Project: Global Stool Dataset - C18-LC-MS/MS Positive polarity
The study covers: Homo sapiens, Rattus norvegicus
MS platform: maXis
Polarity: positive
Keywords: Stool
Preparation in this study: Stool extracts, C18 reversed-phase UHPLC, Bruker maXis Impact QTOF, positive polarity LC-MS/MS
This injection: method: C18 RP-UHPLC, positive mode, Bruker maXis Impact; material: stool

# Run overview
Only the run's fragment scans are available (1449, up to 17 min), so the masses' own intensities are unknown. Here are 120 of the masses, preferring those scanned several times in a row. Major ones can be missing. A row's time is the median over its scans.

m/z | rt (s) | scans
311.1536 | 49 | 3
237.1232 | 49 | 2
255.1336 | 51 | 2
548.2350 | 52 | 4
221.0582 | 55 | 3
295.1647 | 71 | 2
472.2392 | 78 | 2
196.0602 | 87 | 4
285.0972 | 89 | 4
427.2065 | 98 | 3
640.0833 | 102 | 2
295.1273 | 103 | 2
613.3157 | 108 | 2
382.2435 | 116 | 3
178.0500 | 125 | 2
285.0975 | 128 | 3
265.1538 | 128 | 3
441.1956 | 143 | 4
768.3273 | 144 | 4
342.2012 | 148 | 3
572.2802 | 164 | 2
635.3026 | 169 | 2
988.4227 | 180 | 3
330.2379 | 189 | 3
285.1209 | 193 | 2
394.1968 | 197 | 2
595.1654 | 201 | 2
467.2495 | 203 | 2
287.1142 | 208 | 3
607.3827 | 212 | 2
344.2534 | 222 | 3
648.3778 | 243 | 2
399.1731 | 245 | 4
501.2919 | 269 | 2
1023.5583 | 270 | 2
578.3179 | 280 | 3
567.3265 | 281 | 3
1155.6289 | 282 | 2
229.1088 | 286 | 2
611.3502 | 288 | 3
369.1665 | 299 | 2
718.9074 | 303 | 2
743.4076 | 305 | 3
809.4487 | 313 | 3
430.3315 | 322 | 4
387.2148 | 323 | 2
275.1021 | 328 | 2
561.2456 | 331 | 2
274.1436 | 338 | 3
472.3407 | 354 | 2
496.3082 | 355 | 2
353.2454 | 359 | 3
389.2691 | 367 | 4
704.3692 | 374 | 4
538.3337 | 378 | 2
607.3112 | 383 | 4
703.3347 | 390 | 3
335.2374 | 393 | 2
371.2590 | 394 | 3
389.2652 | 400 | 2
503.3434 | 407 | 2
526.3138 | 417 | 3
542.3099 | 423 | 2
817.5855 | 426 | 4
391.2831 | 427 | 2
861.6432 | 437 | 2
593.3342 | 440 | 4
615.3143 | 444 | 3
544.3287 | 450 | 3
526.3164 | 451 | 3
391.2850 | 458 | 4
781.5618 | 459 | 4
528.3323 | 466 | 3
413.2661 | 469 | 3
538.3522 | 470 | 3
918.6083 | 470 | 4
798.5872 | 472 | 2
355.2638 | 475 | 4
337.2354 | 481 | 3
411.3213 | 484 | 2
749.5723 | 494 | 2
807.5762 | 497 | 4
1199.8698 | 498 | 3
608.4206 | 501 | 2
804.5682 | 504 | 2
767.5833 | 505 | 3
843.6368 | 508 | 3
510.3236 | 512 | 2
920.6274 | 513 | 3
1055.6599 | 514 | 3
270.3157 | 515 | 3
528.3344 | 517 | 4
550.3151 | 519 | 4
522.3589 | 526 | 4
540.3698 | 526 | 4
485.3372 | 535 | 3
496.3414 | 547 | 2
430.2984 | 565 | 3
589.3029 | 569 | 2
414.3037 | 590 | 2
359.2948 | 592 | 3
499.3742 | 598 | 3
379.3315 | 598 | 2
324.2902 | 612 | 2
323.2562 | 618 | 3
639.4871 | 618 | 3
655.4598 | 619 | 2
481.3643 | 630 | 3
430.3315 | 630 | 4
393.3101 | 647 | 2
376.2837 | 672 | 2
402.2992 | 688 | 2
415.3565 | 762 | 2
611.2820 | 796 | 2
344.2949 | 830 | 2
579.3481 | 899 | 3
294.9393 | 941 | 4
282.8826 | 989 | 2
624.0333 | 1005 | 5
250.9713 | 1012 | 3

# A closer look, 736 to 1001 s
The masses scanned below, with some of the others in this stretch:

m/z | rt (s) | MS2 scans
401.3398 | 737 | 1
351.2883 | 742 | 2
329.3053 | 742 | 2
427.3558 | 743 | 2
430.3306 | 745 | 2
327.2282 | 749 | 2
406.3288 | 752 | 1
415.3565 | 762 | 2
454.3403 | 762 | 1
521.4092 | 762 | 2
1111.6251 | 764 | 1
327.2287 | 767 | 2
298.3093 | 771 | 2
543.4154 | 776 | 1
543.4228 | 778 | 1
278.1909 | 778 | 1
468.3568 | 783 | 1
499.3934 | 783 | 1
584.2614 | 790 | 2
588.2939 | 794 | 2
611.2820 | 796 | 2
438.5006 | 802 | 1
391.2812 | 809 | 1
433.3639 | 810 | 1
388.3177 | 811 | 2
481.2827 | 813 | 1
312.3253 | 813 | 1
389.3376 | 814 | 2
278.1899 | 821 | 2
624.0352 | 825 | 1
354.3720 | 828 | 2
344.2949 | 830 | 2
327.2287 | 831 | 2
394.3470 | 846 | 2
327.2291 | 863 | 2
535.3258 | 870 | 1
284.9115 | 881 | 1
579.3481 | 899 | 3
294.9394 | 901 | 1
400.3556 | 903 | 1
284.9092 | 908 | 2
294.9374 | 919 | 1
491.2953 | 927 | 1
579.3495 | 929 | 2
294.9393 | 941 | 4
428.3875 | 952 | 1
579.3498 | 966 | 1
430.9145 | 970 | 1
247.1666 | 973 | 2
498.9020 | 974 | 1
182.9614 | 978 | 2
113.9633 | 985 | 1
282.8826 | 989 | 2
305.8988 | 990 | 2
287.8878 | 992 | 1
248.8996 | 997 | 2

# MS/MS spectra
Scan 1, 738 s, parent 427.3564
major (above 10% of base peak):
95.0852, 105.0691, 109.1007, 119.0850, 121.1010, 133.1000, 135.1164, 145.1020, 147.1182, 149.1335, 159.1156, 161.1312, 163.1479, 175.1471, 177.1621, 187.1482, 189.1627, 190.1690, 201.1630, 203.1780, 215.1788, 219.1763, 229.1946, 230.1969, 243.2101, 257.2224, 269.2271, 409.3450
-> The ion is C29H47O2+. Estimated probability 1.00.
Possible structures for C29H46O2 [M+H]+ (probability): 15% CC1C(=O)CCC2(C)C1CCC1(C)C2CCC2C3C4OCC3(CCC4(C)C)CCC21C; 9% CC1(C)CCC23CCC4(C)C(CCC5C6(C)CCC(=O)C(C)(C)C6CCC54C)C2C1O3; 76% none of these
Peaks: 95.0852 C7H11+; 105.0691 C8H9+; 109.1007 C8H13+; 119.0850 C9H11+; 121.1010 C9H13+; 133.1000 C10H13+; 135.1164 C10H15+; 145.1020 C11H13+; 159.1156 C12H15+; 161.1312 C12H17+; 163.1479 C12H19+; 175.1471 C13H19+; 177.1621 C13H21+; 187.1482 C14H19+; 189.1627 C14H21+; 201.1630 C15H21+; 203.1780 C15H23+; 215.1788 C16H23+; 229.1946 C17H25+ loss of C12H22O2; 243.2101 C18H27+ loss of C11H20O2; 269.2271 C20H29+ loss of C9H18O2; 409.3450 C29H45O+ loss of H2O

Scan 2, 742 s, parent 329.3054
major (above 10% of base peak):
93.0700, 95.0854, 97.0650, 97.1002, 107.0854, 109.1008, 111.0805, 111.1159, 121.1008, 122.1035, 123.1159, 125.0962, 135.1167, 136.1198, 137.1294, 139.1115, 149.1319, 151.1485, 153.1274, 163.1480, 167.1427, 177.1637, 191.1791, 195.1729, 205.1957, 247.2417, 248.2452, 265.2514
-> Likely formula C20H40O3 ([M+H]+, ion C20H41O3+). Estimated probability 0.97. Likely class: Fatty Acyls.
Possible structures for C20H40O3 [M+H]+ (probability): 8% ethyl 18-hydroxyoctadecanoate, CCOC(=O)CCCCCCCCCCCCCCCCCO; 6% ethyl 12-hydroxyoctadecanoate, CCCCCCC(O)CCCCCCCCCCC(=O)OCC; 4% ethyl 10-hydroxyoctadecanoate, CCCCCCCCC(O)CCCCCCCCC(=O)OCC; 82% none of these
Peaks: 93.0700 C7H9+; 95.0854 C7H11+; 97.0650 C6H9O+; 97.1002 C7H13+; 107.0854 C8H11+; 109.1008 C8H13+; 111.0805 C7H11O+; 111.1159 C8H15+; 121.1008 C9H13+; 123.1159 C9H15+; 125.0962 C8H13O+; 135.1167 C10H15+; 139.1115 C9H15O+; 149.1319 C11H17+; 151.1485 C11H19+; 153.1274 C10H17O+; 163.1480 C12H19+; 167.1427 C11H19O+; 177.1637 C13H21+; 247.2417 C18H31+; 265.2514 C18H33O+

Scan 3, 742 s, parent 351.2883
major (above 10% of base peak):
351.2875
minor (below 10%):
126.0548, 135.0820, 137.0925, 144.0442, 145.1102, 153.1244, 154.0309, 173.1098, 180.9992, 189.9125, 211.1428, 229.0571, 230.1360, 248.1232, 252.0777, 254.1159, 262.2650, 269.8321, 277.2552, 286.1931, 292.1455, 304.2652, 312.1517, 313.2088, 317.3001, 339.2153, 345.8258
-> Appears at about the same time as scan 2, and the two masses fit one molecule, C20H40O3, as [M+H]+ there and [M+Na]+ here. The ion is then C20H40NaO3+.

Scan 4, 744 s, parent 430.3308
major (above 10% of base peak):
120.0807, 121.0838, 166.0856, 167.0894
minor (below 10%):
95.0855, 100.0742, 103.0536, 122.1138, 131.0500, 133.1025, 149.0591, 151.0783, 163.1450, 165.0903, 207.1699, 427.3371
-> Tentatively the lipid FA 18:1 amide of phenylalanine (C27H43NO3, [M+H]+). Estimated probability 0.52.
Peaks: 100.0742 C5H10NO+; 103.0536 C8H7+; 120.0807 C8H10N+; 131.0500 C9H7O+; 149.0591 C9H9O2+; 166.0856 C9H12NO2+

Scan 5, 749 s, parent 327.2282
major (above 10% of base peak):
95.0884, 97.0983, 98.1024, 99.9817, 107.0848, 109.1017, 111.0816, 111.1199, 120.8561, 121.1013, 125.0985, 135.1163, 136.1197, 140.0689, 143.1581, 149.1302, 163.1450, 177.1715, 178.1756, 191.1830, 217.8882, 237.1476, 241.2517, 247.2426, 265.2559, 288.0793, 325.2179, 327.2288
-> Best ion formula, uncertain: C20H32NaO2+. This scan alone may not settle the call.

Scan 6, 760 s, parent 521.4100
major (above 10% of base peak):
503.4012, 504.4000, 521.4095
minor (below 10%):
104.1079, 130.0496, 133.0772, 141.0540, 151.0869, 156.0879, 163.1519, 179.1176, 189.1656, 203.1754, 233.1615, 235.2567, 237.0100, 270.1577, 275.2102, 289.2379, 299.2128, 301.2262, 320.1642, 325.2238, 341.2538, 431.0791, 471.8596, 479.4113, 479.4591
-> Precursor loses H2O to 503.4012. Low-mass fragments fit 130.0496 C5H8NO3+, 104.1079 C5H14NO+.

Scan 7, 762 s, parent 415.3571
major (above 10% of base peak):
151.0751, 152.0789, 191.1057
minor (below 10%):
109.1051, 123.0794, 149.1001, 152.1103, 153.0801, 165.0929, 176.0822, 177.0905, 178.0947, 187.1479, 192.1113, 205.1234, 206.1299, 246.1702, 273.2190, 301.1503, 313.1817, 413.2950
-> Best ion formula, uncertain: C28H47O2+. Estimated probability 0.87. Likely class: Prenol lipids.
Possible structures for C28H46O2 [M+H]+ (probability): 28% CC(C)=CCCC(C)CCCC(C)CCCC1(C)CCc2cc(O)c(C)c(C)c2O1; 13% CC(C)=CCCC(C)CCCC(C)CCCC1(C)CCc2c(C)c(O)cc(C)c2O1; 59% none of these
Peaks: 123.0794 C8H11O+; 151.0751 C9H11O2+; 177.0905 C11H13O2+; 191.1057 C12H15O2+; 205.1234 C13H17O2+

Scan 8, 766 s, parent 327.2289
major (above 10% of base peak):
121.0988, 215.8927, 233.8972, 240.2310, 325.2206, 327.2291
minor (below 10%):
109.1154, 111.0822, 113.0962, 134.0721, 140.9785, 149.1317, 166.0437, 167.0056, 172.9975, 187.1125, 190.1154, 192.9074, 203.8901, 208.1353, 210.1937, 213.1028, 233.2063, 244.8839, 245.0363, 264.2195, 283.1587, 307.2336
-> Best ion formula, uncertain: C20H32NaO2+. This scan alone may not settle the call.

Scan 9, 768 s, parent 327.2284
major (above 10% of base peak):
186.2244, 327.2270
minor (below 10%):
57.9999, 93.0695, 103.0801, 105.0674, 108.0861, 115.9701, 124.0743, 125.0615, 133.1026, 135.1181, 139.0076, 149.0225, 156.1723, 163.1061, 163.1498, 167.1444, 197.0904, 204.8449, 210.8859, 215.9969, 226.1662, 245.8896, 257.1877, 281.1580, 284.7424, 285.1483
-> Best ion formula, uncertain: C20H32NaO2+. This scan alone may not settle the call.

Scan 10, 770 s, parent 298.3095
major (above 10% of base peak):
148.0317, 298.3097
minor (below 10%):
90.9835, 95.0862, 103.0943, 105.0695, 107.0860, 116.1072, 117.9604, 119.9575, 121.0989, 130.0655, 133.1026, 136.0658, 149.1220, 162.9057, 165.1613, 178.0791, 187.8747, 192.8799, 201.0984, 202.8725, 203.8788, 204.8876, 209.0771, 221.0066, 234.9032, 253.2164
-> Best ion formula, uncertain: C19H40NO+.

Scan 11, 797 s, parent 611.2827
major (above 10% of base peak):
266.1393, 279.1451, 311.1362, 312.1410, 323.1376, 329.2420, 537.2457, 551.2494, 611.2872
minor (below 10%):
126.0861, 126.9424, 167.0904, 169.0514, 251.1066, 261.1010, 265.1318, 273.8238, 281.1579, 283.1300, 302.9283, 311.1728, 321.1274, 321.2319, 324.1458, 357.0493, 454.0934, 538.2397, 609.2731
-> Best ion formula, uncertain: C33H40N4NaO6+. Estimated probability 0.66.
Peaks: 251.1066 C17H15O2+; 266.1393 C14H20NO4+; 551.2494 C32H36N2NaO5+ loss of CH4N2O; 611.2872 C33H40N4NaO6+ precursor

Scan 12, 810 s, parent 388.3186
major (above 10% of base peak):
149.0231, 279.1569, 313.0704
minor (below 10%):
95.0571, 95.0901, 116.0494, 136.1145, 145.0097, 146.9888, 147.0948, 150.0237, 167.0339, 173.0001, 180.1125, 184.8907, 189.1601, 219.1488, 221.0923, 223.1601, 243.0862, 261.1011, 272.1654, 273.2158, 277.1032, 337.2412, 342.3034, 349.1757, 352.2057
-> Best ion formula, uncertain: C25H42NO2+. This scan alone may not settle the call. Much of the strong signal is not assigned to this ion.

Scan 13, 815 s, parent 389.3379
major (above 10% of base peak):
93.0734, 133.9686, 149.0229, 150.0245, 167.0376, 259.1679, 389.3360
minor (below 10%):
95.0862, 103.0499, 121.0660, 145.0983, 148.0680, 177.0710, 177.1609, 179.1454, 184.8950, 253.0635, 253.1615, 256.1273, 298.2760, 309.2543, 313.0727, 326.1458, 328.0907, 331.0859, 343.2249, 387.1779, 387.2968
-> Low-mass fragments fit 95.0862 C7H11+.

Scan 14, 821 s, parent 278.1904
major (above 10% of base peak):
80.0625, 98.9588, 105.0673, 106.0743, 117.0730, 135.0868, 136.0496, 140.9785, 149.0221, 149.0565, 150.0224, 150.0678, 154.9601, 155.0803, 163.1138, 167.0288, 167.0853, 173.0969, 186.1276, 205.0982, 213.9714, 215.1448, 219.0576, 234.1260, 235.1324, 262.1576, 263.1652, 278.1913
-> Best ion formula, uncertain: C20H24N+. This scan alone may not settle the call. Much of the strong signal is not assigned to this ion.

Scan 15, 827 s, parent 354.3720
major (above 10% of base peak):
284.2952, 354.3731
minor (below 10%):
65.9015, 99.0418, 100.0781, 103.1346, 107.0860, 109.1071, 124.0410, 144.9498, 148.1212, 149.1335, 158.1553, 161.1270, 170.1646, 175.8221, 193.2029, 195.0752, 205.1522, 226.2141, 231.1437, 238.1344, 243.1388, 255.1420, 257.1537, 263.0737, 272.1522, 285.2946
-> Likely formula C23H47NO ([M+H]+, ion C23H48NO+). Estimated probability 0.77.
Peaks: 107.0860 C8H11+; 149.1335 C11H17+; 226.2141 C14H28NO+ loss of C9H20; 284.2952 C18H38NO+ loss of C5H10; 354.3731 C23H48NO+ precursor

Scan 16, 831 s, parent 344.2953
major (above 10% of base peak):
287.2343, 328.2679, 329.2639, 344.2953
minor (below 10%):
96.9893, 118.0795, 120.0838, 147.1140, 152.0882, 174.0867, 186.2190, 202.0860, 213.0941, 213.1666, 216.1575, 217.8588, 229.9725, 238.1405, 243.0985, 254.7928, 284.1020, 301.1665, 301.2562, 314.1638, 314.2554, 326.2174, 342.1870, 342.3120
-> Best ion formula, uncertain: C23H38NO+. This scan alone may not settle the call.

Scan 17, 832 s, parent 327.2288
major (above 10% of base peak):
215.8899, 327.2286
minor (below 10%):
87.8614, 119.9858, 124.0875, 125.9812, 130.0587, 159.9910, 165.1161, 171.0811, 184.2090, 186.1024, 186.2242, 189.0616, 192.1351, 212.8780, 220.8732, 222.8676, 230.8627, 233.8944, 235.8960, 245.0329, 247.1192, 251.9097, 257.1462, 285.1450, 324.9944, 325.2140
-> Best ion formula, uncertain: C20H32NaO2+. Another ion of the same compound would help confirm this.

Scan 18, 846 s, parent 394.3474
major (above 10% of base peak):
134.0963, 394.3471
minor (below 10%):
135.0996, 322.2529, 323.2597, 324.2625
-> Likely DODPA, CC(C)(C)CC(C)(C)c1ccc(Nc2ccc(C(C)(C)CC(C)(C)C)cc2)cc1 (C28H43N, [M+H]+). Estimated probability 0.71. Likely class: Benzene and substituted derivatives.
Possible structures for C28H43N [M+H]+ (probability): 71% DODPA, CC(C)(C)CC(C)(C)c1ccc(Nc2ccc(C(C)(C)CC(C)(C)C)cc2)cc1; 12% CCCCCC(C)(C)c1ccc(Nc2ccc(C(C)(C)CCCCC)cc2)cc1; 4% CCC(C)(C)C(C)(C)c1ccc(Nc2ccc(C(C)(C)C(C)(C)CC)cc2)cc1; 13% none of these
Peaks: 134.0963 C9H12N+; 322.2529 C23H32N+ (*C(C)(C)c1ccc(Nc2ccc(C(C)(C)CC(C)(C)C)cc2)cc1); 394.3471 C28H44N+ precursor

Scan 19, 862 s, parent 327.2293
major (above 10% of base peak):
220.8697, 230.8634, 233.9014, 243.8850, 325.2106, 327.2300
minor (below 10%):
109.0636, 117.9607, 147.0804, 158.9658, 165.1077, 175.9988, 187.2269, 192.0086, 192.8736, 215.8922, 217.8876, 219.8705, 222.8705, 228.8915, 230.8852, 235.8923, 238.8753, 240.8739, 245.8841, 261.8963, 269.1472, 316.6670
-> Best ion formula, uncertain: C22H31O2+. This scan alone may not settle the call.

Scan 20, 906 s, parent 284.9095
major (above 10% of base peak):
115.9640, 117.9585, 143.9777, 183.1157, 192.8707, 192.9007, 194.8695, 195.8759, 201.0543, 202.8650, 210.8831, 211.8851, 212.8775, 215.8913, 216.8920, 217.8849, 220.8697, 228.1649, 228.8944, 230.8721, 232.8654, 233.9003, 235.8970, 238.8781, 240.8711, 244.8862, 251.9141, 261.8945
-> Likely inorganic or metal-containing ion. This scan alone may not settle the call. Estimated probability 0.75.

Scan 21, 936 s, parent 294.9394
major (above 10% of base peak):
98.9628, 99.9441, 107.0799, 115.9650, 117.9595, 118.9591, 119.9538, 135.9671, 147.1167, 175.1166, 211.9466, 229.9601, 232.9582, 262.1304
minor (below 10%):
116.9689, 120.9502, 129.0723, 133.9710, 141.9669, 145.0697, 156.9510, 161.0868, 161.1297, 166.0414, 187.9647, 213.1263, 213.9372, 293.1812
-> Unassigned.

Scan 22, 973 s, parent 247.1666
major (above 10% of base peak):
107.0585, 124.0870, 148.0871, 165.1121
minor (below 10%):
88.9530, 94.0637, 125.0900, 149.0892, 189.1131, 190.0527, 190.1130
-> Best ion formula, uncertain: C12H19N6+. Estimated probability 0.74.
Peaks: 107.0585 C6H7N2+ loss of C6H12N4; 124.0870 C6H10N3+ loss of C6H9N3; 148.0871 C8H10N3+ loss of C4H9N3; 165.1121 C8H13N4+ loss of C4H6N2; 189.1131 C10H13N4+ loss of C2H6N2

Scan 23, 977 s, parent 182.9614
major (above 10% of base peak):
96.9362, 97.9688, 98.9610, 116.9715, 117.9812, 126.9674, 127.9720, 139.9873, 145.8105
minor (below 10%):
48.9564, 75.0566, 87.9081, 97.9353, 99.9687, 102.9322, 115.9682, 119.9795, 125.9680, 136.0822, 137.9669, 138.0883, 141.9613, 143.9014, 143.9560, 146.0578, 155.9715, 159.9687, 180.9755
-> Likely inorganic or metal-containing ion. Estimated probability 0.80.

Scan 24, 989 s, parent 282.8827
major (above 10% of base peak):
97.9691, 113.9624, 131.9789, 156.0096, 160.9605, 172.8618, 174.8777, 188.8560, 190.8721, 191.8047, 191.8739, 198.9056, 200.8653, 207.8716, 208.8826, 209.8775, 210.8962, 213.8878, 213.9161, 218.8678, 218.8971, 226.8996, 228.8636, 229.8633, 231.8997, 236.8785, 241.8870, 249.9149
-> Likely inorganic or metal-containing ion. This scan alone may not settle the call. Estimated probability 0.78.

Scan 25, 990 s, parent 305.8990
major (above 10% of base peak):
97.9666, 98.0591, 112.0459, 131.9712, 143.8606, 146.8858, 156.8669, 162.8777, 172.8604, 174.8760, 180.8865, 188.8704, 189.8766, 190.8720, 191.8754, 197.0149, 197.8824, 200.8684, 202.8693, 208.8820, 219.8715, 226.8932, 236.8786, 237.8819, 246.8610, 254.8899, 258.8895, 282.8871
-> Best ion formula, uncertain: C4H7Cl2KNO6S+. Another ion of the same compound would help confirm this.

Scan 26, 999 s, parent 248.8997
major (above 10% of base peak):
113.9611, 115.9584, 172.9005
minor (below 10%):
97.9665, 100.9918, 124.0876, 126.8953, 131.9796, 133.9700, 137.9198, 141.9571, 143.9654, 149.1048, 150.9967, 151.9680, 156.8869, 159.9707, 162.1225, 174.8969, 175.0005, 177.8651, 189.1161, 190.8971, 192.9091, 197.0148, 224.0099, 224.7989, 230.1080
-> Likely inorganic or metal-containing ion. This scan alone may not settle the call. Estimated probability 0.78.

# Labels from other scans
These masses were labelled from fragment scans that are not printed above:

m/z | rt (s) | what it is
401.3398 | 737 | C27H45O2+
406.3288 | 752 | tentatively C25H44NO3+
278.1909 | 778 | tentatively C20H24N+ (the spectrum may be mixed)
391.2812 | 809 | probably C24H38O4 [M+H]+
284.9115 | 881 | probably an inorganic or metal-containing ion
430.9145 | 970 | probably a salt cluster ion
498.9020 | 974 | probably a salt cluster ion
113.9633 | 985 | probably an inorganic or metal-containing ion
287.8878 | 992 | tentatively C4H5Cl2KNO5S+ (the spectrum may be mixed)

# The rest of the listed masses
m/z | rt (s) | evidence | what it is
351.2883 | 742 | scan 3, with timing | probably [M+Na]+ of the molecule that gives 329.3053 (C20H40O3)
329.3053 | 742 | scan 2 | probably C20H40O3 [M+H]+
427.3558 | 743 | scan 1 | C29H47O2+
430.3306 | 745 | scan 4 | tentatively FA 18:1 amide of phenylalanine, C27H43NO3 [M+H]+
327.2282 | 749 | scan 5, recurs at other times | tentatively C20H32NaO2+ (perhaps background, or a peak's tail)
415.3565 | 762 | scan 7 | tentatively C28H47O2+
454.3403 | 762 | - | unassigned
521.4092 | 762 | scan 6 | unassigned
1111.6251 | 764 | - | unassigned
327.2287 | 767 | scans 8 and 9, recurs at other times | tentatively C20H32NaO2+ (perhaps background, or a peak's tail)
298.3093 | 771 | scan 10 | tentatively C19H40NO+
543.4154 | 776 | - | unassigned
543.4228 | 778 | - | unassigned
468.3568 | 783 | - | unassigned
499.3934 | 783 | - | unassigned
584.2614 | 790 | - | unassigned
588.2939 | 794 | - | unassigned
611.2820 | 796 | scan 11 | tentatively C33H40N4NaO6+
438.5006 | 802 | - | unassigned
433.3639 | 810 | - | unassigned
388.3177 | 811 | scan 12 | tentatively C25H42NO2+ (the spectrum may be mixed)
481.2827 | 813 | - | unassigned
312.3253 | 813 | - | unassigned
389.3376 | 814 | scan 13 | unassigned
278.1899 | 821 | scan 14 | tentatively C20H24N+ (the spectrum may be mixed)
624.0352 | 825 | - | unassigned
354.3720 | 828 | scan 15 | probably C23H47NO [M+H]+
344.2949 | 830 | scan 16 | tentatively C23H38NO+
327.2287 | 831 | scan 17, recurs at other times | tentatively C20H32NaO2+ (perhaps background, or a peak's tail)
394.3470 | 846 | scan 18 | likely DODPA, C28H43N [M+H]+, usually a lab contaminant
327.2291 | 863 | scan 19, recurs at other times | tentatively C22H31O2+ (perhaps background, or a peak's tail)
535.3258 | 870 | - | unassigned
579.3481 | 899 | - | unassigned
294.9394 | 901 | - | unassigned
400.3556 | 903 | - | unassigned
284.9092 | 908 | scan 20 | probably an inorganic or metal-containing ion
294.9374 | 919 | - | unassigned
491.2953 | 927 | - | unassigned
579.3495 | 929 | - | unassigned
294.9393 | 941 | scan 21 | unassigned
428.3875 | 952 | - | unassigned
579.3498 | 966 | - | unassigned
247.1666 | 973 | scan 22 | tentatively C12H19N6+
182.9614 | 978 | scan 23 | probably an inorganic or metal-containing ion
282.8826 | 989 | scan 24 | probably an inorganic or metal-containing ion
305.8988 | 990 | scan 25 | tentatively C4H7Cl2KNO6S+
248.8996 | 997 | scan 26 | probably an inorganic or metal-containing ion

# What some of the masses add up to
- At 742 s, 2 masses probably come from one molecule, C20H40O3: 329.3053 [M+H]+ and 351.2883 [M+Na]+.